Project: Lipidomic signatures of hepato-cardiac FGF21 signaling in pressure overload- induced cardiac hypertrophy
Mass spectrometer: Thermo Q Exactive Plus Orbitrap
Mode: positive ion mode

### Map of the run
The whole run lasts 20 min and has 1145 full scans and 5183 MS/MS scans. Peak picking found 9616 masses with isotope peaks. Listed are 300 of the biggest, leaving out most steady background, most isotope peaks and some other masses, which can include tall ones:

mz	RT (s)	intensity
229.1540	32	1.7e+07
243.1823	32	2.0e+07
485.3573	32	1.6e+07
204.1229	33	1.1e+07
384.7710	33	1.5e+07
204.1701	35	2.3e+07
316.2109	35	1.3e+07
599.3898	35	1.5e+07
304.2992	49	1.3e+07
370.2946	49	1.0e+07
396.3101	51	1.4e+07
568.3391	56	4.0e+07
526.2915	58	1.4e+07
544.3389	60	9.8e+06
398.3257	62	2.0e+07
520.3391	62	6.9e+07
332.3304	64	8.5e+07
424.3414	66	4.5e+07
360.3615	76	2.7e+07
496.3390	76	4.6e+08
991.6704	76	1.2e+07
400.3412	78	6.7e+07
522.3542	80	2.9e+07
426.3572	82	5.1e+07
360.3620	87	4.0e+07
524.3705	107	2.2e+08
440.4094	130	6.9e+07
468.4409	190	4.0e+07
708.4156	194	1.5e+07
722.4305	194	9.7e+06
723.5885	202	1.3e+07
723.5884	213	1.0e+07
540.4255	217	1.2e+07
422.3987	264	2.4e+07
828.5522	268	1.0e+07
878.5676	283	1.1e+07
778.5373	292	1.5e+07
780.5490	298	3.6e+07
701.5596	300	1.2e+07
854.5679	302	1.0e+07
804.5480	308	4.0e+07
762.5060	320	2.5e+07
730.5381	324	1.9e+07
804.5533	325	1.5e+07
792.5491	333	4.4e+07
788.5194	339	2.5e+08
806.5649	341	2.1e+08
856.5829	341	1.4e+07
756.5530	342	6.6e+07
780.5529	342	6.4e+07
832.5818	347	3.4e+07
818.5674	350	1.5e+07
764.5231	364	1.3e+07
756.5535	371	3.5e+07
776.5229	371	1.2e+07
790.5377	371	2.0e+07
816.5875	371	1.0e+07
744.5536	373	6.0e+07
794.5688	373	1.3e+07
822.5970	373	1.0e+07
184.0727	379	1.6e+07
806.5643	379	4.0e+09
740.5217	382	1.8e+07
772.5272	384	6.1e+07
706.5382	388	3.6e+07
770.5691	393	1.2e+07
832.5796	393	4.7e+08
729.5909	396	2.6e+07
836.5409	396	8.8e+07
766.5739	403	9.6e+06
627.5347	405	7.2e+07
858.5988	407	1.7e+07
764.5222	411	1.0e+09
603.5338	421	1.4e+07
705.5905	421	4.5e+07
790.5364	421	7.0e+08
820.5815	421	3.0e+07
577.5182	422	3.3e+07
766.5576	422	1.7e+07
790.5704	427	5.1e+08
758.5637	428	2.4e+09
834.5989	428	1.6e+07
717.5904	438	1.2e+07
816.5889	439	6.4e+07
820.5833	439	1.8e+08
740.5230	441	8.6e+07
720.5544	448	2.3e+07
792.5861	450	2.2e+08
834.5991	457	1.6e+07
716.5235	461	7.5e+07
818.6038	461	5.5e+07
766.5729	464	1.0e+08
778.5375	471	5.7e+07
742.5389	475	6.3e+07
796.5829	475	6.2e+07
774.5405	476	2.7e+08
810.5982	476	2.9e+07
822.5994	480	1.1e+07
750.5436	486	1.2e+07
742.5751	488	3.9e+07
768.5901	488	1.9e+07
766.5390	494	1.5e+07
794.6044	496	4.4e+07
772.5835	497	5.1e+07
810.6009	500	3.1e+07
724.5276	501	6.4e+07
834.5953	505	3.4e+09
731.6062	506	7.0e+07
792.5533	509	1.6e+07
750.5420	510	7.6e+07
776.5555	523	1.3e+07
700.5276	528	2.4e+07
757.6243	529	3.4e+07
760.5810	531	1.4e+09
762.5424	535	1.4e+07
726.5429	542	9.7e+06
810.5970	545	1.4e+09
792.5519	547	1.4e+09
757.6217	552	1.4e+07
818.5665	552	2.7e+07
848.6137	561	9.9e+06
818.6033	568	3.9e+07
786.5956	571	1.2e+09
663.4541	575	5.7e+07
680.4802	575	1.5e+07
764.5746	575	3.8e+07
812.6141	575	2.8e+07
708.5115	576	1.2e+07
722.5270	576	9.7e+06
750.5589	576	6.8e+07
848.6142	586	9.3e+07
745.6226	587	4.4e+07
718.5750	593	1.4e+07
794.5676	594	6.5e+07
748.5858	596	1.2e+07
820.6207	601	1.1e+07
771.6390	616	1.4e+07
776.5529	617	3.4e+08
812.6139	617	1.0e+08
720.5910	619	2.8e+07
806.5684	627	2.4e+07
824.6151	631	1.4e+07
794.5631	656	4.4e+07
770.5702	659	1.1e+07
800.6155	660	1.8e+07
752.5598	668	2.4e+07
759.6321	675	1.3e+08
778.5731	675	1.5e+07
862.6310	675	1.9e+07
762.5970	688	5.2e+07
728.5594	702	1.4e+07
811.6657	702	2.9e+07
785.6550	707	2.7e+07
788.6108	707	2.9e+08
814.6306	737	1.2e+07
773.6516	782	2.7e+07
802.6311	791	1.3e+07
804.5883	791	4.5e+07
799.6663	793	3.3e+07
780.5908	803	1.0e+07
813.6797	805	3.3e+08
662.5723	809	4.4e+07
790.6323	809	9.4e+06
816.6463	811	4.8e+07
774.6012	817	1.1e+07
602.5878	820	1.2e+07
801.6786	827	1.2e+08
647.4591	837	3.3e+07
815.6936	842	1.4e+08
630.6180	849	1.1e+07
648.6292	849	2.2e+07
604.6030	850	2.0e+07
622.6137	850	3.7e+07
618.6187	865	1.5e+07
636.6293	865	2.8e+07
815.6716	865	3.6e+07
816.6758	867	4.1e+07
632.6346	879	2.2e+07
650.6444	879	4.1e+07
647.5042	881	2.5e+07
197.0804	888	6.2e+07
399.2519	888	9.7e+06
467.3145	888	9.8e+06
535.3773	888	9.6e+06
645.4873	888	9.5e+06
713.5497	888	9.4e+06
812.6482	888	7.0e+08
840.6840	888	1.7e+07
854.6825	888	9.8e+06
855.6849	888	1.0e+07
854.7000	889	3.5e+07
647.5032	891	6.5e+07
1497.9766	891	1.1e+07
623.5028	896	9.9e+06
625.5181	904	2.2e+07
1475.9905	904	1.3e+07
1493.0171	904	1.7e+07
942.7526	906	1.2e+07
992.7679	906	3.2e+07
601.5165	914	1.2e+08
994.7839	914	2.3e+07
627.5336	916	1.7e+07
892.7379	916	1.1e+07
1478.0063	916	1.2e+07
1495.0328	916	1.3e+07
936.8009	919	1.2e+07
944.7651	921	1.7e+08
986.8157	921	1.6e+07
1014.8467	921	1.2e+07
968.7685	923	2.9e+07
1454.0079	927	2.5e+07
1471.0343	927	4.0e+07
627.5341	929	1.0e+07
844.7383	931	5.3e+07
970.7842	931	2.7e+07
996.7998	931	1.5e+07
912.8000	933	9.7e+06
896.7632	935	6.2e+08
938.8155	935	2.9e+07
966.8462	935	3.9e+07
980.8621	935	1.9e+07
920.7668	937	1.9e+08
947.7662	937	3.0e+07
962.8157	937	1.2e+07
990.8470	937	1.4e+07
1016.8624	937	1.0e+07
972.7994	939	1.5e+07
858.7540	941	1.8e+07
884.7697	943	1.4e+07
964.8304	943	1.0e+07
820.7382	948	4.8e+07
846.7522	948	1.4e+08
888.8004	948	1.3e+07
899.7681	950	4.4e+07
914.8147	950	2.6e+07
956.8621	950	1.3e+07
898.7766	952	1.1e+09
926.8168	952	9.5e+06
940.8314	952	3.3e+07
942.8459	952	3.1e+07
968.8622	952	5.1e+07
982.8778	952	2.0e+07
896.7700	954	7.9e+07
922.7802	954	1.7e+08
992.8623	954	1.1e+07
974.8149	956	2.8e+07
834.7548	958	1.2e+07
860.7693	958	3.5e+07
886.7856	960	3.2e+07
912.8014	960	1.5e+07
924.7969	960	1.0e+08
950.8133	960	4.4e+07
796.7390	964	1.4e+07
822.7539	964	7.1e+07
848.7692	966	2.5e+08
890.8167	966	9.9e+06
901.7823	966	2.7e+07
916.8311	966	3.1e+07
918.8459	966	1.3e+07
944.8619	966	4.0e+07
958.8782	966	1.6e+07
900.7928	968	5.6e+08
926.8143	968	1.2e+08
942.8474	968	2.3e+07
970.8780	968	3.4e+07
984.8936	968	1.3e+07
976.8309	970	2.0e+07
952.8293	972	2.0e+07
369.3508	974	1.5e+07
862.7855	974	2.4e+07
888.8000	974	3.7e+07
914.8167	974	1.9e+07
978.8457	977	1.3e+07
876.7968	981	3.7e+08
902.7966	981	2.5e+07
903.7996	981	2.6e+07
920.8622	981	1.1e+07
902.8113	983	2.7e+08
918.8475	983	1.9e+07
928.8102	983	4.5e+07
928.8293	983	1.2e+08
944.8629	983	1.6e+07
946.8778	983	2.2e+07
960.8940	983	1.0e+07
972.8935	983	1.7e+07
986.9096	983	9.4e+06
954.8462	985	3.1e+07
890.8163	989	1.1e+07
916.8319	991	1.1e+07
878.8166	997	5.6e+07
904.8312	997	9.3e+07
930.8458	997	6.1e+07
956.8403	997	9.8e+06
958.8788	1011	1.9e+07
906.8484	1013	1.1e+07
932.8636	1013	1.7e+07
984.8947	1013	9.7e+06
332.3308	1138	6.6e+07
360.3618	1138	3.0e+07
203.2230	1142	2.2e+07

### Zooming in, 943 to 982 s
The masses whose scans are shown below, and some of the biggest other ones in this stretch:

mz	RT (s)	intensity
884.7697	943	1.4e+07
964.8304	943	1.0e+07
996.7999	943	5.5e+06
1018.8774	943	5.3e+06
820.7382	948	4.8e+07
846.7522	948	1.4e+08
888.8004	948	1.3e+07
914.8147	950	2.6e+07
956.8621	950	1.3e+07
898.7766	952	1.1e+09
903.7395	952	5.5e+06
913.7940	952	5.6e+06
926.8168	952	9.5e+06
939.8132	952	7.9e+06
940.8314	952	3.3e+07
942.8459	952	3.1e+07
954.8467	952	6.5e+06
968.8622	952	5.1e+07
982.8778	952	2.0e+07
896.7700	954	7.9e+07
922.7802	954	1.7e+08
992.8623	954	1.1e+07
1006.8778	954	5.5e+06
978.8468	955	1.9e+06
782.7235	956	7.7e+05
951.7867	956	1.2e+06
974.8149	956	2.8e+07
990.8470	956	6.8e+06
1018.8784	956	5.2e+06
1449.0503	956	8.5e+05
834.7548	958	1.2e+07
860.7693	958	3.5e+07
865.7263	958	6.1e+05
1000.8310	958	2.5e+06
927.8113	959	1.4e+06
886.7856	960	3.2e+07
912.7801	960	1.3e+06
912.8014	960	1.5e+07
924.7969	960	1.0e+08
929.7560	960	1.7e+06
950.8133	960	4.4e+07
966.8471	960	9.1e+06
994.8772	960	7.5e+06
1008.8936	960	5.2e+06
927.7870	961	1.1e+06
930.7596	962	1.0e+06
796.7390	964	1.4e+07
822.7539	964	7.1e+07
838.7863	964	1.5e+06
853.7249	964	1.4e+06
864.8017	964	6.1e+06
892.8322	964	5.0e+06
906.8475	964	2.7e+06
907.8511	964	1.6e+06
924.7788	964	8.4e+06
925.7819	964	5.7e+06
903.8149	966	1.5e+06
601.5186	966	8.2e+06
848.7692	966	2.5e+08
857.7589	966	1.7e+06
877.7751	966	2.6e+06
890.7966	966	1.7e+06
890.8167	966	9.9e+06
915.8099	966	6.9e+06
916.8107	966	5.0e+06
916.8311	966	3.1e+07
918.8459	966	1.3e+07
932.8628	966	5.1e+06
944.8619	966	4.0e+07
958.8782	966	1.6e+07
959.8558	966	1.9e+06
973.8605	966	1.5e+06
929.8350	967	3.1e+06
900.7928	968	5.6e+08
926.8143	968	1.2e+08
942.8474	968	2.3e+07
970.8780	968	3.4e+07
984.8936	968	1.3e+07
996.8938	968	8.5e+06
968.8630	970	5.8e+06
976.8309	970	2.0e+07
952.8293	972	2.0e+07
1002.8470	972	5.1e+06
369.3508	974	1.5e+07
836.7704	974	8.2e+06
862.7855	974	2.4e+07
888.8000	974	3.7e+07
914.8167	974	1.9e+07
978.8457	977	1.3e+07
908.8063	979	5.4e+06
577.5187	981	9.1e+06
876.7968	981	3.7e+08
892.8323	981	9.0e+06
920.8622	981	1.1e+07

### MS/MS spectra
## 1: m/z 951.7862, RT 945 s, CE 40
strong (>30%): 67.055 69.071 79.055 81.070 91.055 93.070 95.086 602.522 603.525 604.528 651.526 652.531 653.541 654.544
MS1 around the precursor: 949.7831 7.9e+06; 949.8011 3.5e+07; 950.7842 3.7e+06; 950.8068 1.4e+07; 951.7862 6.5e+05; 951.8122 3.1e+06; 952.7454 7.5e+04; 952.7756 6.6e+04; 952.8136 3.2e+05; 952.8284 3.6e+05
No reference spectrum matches. Formula: undetermined. Fragments with one fitting formula: 95.086 C7H11+, 93.070 C7H9+, 91.055 C7H7+, 81.070 C6H9+, 79.055 C6H7+, 69.071 C5H9+, 67.055 C5H7+. Often a marker: 91.055 (benzyl or tropylium); isomers are possible. The spectrum may be mixed.

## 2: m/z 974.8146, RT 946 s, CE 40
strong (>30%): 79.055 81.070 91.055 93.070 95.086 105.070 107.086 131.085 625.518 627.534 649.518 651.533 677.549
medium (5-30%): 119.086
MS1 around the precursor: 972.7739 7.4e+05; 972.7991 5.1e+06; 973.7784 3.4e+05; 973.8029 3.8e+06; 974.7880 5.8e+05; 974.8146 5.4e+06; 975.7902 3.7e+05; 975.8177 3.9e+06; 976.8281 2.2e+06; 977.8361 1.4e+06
triacylglycerol; TG 60:9; C63H104O6; [M+NH4]+.
Peak assignments:
  677.549 = C45H73O4+
  651.533 = C43H71O4+
  649.518 = C43H69O4+
  627.534 = C41H71O4+
  625.518 = C41H69O4+
  131.085 = C10H11+
  119.086 = C9H11+
  107.086 = C8H11+
  105.070 = C8H9+
  95.086 = C7H11+
  93.070 = C7H9+
  91.055 = C7H7+
  81.070 = C6H9+
  79.055 = C6H7+

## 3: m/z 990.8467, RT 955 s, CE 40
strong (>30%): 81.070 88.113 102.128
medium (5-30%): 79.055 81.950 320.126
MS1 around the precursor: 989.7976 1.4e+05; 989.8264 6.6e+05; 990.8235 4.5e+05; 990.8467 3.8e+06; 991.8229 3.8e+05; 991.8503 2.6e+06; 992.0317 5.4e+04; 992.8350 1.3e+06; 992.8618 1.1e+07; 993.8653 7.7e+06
Tentative composition C64H112NO6+.
Peak assignments:
  320.126 = C17H20O6+•
  81.070 = C6H9+
  79.055 = C6H7+

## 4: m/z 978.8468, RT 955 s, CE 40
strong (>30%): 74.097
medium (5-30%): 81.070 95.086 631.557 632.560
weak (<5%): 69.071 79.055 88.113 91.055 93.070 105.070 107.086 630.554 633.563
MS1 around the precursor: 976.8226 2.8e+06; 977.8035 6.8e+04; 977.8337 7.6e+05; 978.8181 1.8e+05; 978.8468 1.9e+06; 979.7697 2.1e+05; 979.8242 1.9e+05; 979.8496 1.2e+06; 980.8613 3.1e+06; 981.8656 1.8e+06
The ion is C63H112NO6+. Likely class: Glycerolipids.
Peak assignments:
  632.560 = C40H74NO4+
  95.086 = C7H11+
  91.055 = C7H7+
  81.070 = C6H9+

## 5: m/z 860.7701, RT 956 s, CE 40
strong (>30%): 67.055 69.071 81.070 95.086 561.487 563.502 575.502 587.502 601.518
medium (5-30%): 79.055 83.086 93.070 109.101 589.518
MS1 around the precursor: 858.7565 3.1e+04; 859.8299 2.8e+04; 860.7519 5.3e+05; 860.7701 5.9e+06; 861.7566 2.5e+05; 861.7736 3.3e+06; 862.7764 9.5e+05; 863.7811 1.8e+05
Lipid: TG 51:3 (C54H98O6, [M+NH4]+). Sum composition; the individual chains are not resolved.
Peak assignments:
  601.518 = C39H69O4+
  589.518 = C38H69O4+
  587.502 = C38H67O4+
  575.502 = C37H67O4+
  563.502 = C36H67O4+
  561.487 = C36H65O4+
  109.101 = C8H13+
  95.086 = C7H11+
  93.070 = C7H9+
  83.086 = C6H11+
  81.070 = C6H9+
  79.055 = C6H7+
  69.071 = C5H9+
  67.055 = C5H7+

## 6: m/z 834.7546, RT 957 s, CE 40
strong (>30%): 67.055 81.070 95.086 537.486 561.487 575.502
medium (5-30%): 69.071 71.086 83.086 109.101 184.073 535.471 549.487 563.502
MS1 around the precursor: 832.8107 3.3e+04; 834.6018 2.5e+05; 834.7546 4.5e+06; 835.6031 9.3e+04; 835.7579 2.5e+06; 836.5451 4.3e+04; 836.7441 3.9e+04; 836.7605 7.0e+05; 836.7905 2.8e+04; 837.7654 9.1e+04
Level 3: TG 49:2 | C52H96O6 | [M+NH4]+.
Peak assignments:
  575.502 = C37H67O4+
  563.502 = C36H67O4+
  561.487 = C36H65O4+
  549.487 = C35H65O4+
  537.486 = C34H65O4+
  535.471 = C34H63O4+
  109.101 = C8H13+
  95.086 = C7H11+
  83.086 = C6H11+
  81.070 = C6H9+
  71.086 = C5H11+
  69.071 = C5H9+
  67.055 = C5H7+

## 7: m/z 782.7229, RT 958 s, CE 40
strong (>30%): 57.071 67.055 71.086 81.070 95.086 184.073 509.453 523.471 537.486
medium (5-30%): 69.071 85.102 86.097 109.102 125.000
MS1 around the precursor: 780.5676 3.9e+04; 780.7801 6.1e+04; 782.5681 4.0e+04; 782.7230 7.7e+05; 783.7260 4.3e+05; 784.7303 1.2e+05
The ion is best explained as C48H96NO6+.
Peak assignments:
  537.486 = C34H65O4+
  523.471 = C33H63O4+
  109.102 = C8H13+
  95.086 = C7H11+
  86.097 = C5H12N+
  85.102 = C6H13+
  81.070 = C6H9+
  71.086 = C5H11+
  69.071 = C5H9+
  67.055 = C5H7+
  57.071 = C4H9+

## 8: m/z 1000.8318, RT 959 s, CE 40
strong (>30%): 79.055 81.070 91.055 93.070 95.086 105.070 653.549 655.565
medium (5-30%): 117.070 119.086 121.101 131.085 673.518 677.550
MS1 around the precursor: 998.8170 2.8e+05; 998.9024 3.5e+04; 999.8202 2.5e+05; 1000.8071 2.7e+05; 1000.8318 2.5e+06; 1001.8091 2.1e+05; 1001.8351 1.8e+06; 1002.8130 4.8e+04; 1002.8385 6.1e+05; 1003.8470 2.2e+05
Level 3: TG 62:10 | C65H106O6 | [M+NH4]+.
Peak assignments:
  677.550 = C45H73O4+
  673.518 = C45H69O4+
  655.565 = C43H75O4+
  653.549 = C43H73O4+
  131.085 = C10H11+
  121.101 = C9H13+
  119.086 = C9H11+
  117.070 = C9H9+
  105.070 = C8H9+
  95.086 = C7H11+
  93.070 = C7H9+
  91.055 = C7H7+
  81.070 = C6H9+
  79.055 = C6H7+

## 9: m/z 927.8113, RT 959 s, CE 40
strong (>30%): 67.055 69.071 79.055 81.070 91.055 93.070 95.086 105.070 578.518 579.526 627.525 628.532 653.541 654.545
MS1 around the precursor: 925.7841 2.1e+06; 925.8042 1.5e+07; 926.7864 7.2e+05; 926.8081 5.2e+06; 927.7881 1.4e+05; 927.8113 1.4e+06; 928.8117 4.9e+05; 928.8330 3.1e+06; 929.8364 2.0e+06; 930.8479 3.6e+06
The ion is C58H107N2O6+. Another ion of the same compound would help confirm this.
Peak assignments:
  654.545 = C42H72NO4+
  653.541 = C42H71NO4+•
  628.532 = C40H70NO4+
  627.525 = C40H69NO4+•
  579.526 = C39H67N2O+
  578.518 = C36H68NO4+
  105.070 = C8H9+
  95.086 = C7H11+
  93.070 = C7H9+
  91.055 = C7H7+
  81.070 = C6H9+
  79.055 = C6H7+
  69.071 = C5H9+
  67.055 = C5H7+

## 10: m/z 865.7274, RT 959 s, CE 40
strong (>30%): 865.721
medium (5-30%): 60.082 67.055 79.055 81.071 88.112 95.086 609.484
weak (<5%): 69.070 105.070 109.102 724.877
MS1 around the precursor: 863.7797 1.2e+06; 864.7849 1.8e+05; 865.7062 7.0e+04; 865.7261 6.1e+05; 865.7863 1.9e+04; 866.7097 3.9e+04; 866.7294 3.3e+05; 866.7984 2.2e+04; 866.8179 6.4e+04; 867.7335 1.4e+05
Elutes with scan 5, and the two masses fit one molecule, C54H98O6, as [M+NH4]+ there and [M+Na]+ here. Going by this scan only: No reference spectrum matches. Formula: undetermined. Fragments with one fitting formula: 109.102 C8H13+, 105.070 C8H9+, 95.086 C7H11+, 88.112 C5H14N+, 81.071 C6H9+, 79.055 C6H7+, 69.070 C5H9+, 67.055 C5H7+, 60.082 C3H10N+.

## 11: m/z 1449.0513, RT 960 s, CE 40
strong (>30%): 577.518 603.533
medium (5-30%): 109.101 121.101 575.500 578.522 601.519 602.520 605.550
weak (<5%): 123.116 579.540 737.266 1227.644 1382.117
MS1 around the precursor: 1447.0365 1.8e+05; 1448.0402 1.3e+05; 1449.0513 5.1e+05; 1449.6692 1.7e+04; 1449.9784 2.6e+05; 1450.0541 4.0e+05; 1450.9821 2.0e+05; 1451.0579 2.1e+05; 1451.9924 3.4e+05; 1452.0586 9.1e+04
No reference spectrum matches. Formula: undetermined. Fragments with one fitting formula: 121.101 C9H13+, 109.101 C8H13+.

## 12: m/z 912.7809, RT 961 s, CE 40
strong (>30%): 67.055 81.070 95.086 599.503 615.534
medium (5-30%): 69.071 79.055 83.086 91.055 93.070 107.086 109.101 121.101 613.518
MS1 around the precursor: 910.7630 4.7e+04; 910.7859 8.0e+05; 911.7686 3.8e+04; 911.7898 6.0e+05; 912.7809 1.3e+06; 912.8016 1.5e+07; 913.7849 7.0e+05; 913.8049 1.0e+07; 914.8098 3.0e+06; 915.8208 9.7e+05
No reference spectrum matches. Formula: undetermined. Fragments with one fitting formula: 121.101 C9H13+, 109.101 C8H13+, 107.086 C8H11+, 95.086 C7H11+, 93.070 C7H9+, 91.055 C7H7+, 83.086 C6H11+, 81.070 C6H9+, 79.055 C6H7+, 69.071 C5H9+, 67.055 C5H7+. The spectrum may be mixed.

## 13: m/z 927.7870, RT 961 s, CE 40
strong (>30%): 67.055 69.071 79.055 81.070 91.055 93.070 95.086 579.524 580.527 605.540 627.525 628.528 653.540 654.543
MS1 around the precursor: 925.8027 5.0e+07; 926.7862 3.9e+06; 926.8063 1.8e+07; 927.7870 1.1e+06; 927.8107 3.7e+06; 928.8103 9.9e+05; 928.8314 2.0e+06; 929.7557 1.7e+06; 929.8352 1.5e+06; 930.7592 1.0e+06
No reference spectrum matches. Formula: undetermined. Fragments with one fitting formula: 95.086 C7H11+, 93.070 C7H9+, 91.055 C7H7+, 81.070 C6H9+, 79.055 C6H7+, 69.071 C5H9+, 67.055 C5H7+. Often a marker: 91.055 (benzyl or tropylium); isomers are possible. The spectrum may be mixed.

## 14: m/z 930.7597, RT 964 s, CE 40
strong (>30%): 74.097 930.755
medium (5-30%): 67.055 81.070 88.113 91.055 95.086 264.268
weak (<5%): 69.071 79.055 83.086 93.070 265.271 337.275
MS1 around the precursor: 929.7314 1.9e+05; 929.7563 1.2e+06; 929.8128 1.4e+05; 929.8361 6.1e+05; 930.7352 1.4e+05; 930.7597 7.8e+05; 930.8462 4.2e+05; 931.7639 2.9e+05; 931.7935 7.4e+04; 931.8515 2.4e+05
The ion is C59H102NaO6+. What was isolated is the M+1 isotope of that ion.

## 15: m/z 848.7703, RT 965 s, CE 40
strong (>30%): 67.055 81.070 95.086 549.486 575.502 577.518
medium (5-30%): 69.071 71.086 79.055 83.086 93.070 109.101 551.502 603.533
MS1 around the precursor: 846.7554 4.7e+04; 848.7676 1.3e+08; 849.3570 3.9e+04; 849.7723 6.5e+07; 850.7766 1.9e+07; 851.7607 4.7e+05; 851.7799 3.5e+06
Level 3: TG 50:2 | C53H98O6 | [M+NH4]+. Only the total of carbons and double bonds is known.
Peak assignments:
  603.533 = C39H71O4+
  577.518 = C37H69O4+
  575.502 = C37H67O4+
  551.502 = C35H67O4+
  549.486 = C35H65O4+
  109.101 = C8H13+
  95.086 = C7H11+
  93.070 = C7H9+
  83.086 = C6H11+
  81.070 = C6H9+
  79.055 = C6H7+
  71.086 = C5H11+
  69.071 = C5H9+
  67.055 = C5H7+

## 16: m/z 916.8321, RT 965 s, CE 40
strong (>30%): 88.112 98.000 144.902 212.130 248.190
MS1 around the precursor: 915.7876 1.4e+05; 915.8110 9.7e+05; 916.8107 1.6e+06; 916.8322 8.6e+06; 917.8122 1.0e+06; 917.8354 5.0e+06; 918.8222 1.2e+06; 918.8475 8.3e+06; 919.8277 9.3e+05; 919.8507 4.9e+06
Tentative composition C58H110NO6+.
Peak assignments:
  212.130 = C11H18NO3+
  98.000 = C4H2O3+•

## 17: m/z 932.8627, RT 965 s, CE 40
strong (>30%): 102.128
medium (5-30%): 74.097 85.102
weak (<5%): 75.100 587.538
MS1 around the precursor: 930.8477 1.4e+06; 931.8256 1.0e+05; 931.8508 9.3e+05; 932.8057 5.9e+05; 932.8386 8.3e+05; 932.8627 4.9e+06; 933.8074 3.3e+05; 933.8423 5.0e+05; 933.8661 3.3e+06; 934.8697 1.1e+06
Tentative composition C59H114NO6+.
Peak assignments:
  85.102 = C6H13+

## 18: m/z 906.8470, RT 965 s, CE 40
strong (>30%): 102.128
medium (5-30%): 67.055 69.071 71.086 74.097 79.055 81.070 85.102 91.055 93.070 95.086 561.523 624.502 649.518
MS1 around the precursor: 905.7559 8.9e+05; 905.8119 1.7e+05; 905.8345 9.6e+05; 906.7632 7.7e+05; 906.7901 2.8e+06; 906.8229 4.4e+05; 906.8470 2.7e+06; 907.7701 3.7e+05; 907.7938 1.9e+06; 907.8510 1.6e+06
The ion is C57H112NO6+. Likely class: Glycerolipids. This scan alone may not settle the call. The spectrum may be mixed.
Peak assignments:
  561.523 = C37H69O3+
  95.086 = C7H11+
  93.070 = C7H9+
  91.055 = C7H7+
  85.102 = C6H13+
  81.070 = C6H9+
  79.055 = C6H7+
  71.086 = C5H11+
  69.071 = C5H9+
  67.055 = C5H7+

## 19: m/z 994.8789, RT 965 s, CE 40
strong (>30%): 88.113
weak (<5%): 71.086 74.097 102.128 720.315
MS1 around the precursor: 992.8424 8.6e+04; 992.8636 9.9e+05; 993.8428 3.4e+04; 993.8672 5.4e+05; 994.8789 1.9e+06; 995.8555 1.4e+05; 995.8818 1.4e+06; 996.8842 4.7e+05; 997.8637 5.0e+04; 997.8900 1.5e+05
Tentative composition C64H116NO6+.

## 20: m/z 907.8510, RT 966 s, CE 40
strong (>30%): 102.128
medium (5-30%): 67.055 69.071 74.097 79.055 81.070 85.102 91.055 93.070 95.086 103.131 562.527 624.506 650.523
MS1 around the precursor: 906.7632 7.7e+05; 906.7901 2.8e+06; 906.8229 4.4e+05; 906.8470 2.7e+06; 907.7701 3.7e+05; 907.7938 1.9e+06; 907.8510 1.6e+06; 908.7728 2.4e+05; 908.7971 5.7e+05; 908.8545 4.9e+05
The ion is C57H112NO6+. Likely class: Glycerolipids. What was isolated is the M+1 isotope of that ion. The spectrum may be mixed.

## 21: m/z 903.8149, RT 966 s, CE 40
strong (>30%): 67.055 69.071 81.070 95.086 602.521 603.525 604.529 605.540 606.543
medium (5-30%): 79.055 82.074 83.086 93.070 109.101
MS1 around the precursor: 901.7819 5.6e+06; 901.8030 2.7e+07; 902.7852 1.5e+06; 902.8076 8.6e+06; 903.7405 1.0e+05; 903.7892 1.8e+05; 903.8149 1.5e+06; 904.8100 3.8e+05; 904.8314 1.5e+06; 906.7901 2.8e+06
The ion is C57H108NO6+. What was isolated is the M+1 isotope of that ion.

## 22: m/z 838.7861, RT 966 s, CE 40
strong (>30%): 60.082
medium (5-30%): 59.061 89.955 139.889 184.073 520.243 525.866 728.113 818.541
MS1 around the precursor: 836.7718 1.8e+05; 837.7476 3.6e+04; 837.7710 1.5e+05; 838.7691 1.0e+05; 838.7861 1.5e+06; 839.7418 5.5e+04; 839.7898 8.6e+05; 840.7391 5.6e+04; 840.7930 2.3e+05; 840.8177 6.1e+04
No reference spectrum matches. Formula: undetermined. Fragments with one fitting formula: 60.082 C3H10N+, 59.061 C2H7N2+.

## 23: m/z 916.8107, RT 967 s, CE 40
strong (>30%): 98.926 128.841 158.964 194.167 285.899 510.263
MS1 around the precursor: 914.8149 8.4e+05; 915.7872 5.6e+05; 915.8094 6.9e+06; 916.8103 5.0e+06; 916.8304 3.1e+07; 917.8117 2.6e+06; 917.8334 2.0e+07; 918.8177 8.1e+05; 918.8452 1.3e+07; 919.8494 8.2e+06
Tentative composition C58H108NO6+. What was isolated is the M+2 isotope of that ion. The spectrum may be mixed.

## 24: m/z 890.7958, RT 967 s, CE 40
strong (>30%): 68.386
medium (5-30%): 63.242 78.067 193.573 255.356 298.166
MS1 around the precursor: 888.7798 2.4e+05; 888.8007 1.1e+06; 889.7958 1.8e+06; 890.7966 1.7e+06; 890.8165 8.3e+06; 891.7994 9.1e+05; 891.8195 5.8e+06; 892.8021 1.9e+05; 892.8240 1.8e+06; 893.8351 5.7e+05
Tentative composition C56H106NO6+. What was isolated is the M+2 isotope of that ion. The spectrum may be mixed.

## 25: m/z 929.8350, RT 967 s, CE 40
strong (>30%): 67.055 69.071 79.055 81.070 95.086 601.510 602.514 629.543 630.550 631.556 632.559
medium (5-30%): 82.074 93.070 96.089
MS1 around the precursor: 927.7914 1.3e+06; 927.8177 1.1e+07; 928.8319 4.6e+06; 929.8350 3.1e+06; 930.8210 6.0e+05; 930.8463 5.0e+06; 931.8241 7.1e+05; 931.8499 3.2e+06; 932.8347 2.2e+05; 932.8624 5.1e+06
Tentative composition C59H110NO6+. What was isolated is the M+1 isotope of that ion.

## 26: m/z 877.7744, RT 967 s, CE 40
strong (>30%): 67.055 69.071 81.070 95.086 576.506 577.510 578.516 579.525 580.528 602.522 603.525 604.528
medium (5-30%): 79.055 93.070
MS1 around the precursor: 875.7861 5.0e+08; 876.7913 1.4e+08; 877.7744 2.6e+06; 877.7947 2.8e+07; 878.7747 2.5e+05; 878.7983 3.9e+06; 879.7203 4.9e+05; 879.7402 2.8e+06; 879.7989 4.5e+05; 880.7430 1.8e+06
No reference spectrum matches. Formula: undetermined. Fragments with one fitting formula: 95.086 C7H11+, 93.070 C7H9+, 81.070 C6H9+, 79.055 C6H7+, 69.071 C5H9+, 67.055 C5H7+. The spectrum may be mixed.

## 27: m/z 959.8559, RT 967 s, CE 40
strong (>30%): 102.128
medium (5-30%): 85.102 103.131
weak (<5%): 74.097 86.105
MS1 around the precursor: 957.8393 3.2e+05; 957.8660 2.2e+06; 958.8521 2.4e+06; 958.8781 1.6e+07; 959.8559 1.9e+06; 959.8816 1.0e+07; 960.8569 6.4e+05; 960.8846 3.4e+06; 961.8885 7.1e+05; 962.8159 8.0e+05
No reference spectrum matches. Formula: undetermined. Fragments with one fitting formula: 102.128 C6H16N+, 85.102 C6H13+. The spectrum may be mixed.

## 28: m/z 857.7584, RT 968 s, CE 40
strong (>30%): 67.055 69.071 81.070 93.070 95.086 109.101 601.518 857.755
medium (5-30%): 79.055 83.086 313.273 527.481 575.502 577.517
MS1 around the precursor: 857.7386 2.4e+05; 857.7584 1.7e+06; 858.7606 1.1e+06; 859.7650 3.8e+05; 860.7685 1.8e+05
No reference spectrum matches. Formula: undetermined. Fragments with one fitting formula: 109.101 C8H13+, 95.086 C7H11+, 93.070 C7H9+, 83.086 C6H11+, 81.070 C6H9+, 79.055 C6H7+, 69.071 C5H9+, 67.055 C5H7+.

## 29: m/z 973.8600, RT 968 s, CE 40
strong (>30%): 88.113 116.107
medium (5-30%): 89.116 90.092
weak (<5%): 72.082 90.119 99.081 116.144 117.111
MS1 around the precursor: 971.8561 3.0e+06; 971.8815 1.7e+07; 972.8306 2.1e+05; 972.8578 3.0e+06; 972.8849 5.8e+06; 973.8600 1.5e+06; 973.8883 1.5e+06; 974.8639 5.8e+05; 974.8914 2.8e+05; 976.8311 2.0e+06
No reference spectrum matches. Formula: undetermined. Fragments with one fitting formula: 90.092 C4H12NO+, 88.113 C5H14N+. The spectrum may be mixed.

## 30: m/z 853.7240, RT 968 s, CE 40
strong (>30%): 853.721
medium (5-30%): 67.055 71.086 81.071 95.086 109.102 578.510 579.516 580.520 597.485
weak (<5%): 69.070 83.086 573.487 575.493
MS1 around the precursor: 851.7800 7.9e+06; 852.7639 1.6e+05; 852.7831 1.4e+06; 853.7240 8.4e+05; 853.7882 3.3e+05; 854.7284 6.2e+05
Comes out with scan 15, and the two masses fit one molecule, C53H98O6, as [M+NH4]+ there and [M+Na]+ here. Going by this scan only: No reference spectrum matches. Formula: undetermined. Fragments with one fitting formula: 109.102 C8H13+, 95.086 C7H11+, 83.086 C6H11+, 81.071 C6H9+, 71.086 C5H11+, 69.070 C5H9+, 67.055 C5H7+.

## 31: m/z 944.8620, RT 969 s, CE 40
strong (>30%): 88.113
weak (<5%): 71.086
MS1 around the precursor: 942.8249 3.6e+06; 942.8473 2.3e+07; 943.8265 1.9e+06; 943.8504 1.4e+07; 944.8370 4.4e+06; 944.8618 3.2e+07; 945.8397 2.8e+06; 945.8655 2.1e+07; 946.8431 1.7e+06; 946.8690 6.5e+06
Tentative composition C60H114NO6+.

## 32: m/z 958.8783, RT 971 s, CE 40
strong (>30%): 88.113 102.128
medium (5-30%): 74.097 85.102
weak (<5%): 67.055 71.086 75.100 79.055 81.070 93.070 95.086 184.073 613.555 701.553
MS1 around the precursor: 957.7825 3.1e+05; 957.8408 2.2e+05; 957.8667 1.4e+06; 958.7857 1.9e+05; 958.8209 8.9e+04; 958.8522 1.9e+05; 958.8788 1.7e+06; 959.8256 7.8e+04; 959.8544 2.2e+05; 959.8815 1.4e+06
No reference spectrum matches. Formula: undetermined. Fragments with one fitting formula: 102.128 C6H16N+, 88.113 C5H14N+, 85.102 C6H13+, 74.097 C4H12N+.

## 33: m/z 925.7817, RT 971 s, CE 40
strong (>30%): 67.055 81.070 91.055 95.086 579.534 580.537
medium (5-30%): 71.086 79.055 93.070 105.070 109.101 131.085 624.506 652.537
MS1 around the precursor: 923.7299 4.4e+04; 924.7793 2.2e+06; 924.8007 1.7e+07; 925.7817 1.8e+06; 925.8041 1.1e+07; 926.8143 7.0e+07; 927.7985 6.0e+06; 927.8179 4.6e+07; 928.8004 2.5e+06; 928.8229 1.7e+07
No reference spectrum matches. Formula: undetermined. Fragments with one fitting formula: 131.085 C10H11+, 109.101 C8H13+, 105.070 C8H9+, 95.086 C7H11+, 93.070 C7H9+, 91.055 C7H7+, 81.070 C6H9+, 79.055 C6H7+, 71.086 C5H11+, 67.055 C5H7+. Often a marker: 91.055 (benzyl or tropylium); isomers are possible. The spectrum may be mixed.

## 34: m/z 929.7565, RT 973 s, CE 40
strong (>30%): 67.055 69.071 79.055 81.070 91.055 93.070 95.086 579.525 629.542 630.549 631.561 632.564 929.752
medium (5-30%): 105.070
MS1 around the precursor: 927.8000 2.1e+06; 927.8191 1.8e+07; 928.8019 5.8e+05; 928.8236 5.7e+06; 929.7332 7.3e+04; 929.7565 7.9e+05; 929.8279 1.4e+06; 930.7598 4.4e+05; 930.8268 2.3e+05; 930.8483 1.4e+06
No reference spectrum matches. Formula: undetermined. Fragments with one fitting formula: 105.070 C8H9+, 95.086 C7H11+, 93.070 C7H9+, 91.055 C7H7+, 81.070 C6H9+, 79.055 C6H7+, 69.071 C5H9+, 67.055 C5H7+. Often a marker: 91.055 (benzyl or tropylium); isomers are possible. The spectrum may be mixed.

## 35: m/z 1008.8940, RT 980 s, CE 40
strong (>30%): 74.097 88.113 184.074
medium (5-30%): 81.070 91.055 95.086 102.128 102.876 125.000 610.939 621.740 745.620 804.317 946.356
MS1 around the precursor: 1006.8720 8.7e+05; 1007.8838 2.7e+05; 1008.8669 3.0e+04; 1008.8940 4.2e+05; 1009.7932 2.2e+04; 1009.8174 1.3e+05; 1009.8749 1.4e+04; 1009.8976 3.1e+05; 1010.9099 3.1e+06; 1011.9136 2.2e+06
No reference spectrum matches. Formula: undetermined. Fragments with one fitting formula: 102.128 C6H16N+, 95.086 C7H11+, 91.055 C7H7+, 88.113 C5H14N+, 81.070 C6H9+, 74.097 C4H12N+.

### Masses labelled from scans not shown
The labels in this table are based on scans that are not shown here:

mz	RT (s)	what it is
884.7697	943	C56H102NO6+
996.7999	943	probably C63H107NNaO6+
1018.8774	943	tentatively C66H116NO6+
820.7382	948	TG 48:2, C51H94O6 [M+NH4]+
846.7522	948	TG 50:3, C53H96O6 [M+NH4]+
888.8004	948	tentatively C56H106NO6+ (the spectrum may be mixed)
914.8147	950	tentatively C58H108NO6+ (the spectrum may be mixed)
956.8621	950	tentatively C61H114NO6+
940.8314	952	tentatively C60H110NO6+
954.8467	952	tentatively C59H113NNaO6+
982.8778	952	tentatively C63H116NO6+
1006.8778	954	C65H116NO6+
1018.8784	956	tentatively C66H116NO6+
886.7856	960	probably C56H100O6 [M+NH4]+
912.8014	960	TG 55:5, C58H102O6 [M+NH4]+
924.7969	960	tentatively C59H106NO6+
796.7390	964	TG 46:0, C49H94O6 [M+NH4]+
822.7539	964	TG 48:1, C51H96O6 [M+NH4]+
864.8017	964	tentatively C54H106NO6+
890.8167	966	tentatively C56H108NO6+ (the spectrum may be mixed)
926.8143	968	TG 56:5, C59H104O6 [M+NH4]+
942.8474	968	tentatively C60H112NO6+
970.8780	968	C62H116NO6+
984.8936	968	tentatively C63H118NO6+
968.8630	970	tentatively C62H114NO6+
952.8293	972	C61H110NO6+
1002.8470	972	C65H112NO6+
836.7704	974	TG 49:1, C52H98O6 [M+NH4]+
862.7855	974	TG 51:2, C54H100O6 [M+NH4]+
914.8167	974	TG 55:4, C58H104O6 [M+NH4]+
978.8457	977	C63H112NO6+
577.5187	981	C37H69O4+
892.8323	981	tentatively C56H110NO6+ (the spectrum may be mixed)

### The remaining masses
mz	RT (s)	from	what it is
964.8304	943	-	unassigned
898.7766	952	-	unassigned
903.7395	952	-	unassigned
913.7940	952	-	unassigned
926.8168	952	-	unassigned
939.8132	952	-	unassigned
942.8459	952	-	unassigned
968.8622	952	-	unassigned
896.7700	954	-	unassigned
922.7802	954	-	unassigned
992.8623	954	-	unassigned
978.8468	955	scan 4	C63H112NO6+
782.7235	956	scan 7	C48H96NO6+
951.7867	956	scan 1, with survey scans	probably an isotope peak of 948.7770
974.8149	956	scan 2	TG 60:9, C63H104O6 [M+NH4]+
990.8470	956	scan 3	tentatively C64H112NO6+
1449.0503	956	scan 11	unassigned
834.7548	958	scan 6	TG 49:2, C52H96O6 [M+NH4]+
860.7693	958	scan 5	TG 51:3, C54H98O6 [M+NH4]+
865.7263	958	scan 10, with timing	probably [M+Na]+ of the molecule that gives 860.7693 (TG 51:3)
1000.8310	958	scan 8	TG 62:10, C65H106O6 [M+NH4]+
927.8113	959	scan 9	probably C58H107N2O6+
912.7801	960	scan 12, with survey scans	probably an isotope peak of 910.7859
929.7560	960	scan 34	unassigned
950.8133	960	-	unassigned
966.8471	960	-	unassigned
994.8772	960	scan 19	tentatively C64H116NO6+
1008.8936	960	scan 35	unassigned
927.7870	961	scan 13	unassigned
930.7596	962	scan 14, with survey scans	probably an isotope peak of 929.7560
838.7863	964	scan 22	unassigned
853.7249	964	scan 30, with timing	probably [M+Na]+ of the molecule that gives 848.7692 (TG 50:2)
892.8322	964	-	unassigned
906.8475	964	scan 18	probably C57H112NO6+ (the spectrum may be mixed)
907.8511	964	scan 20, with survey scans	probably an isotope peak of 906.8475
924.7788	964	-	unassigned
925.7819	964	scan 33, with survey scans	probably an isotope peak of 924.7788
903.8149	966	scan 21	perhaps an isotope peak of C57H108NO6+
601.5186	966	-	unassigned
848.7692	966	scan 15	TG 50:2, C53H98O6 [M+NH4]+
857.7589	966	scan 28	unassigned
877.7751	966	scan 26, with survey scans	probably an isotope peak of 874.7828
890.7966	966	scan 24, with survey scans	probably an isotope peak of 889.7968
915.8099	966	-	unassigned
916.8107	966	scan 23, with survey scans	probably an isotope peak of 915.8099
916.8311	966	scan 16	tentatively C58H110NO6+
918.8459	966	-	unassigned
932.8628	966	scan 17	tentatively C59H114NO6+
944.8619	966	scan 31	tentatively C60H114NO6+
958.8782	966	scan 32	unassigned
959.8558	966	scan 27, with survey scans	probably an isotope peak of 958.8525
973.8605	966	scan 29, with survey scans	probably an isotope peak of 972.8580
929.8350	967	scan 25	perhaps an isotope peak of C59H110NO6+
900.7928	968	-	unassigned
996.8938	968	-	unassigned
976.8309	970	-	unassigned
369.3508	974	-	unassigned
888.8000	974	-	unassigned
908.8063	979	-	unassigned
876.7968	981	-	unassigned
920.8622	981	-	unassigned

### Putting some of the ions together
- At 958 s, 2 masses probably come from one molecule, TG 51:3 (C54H98O6): 860.7693 [M+NH4]+ and 865.7263 [M+Na]+.
- At 966 s, 2 masses probably come from one molecule, TG 50:2 (C53H98O6): 848.7692 [M+NH4]+ and 853.7249 [M+Na]+.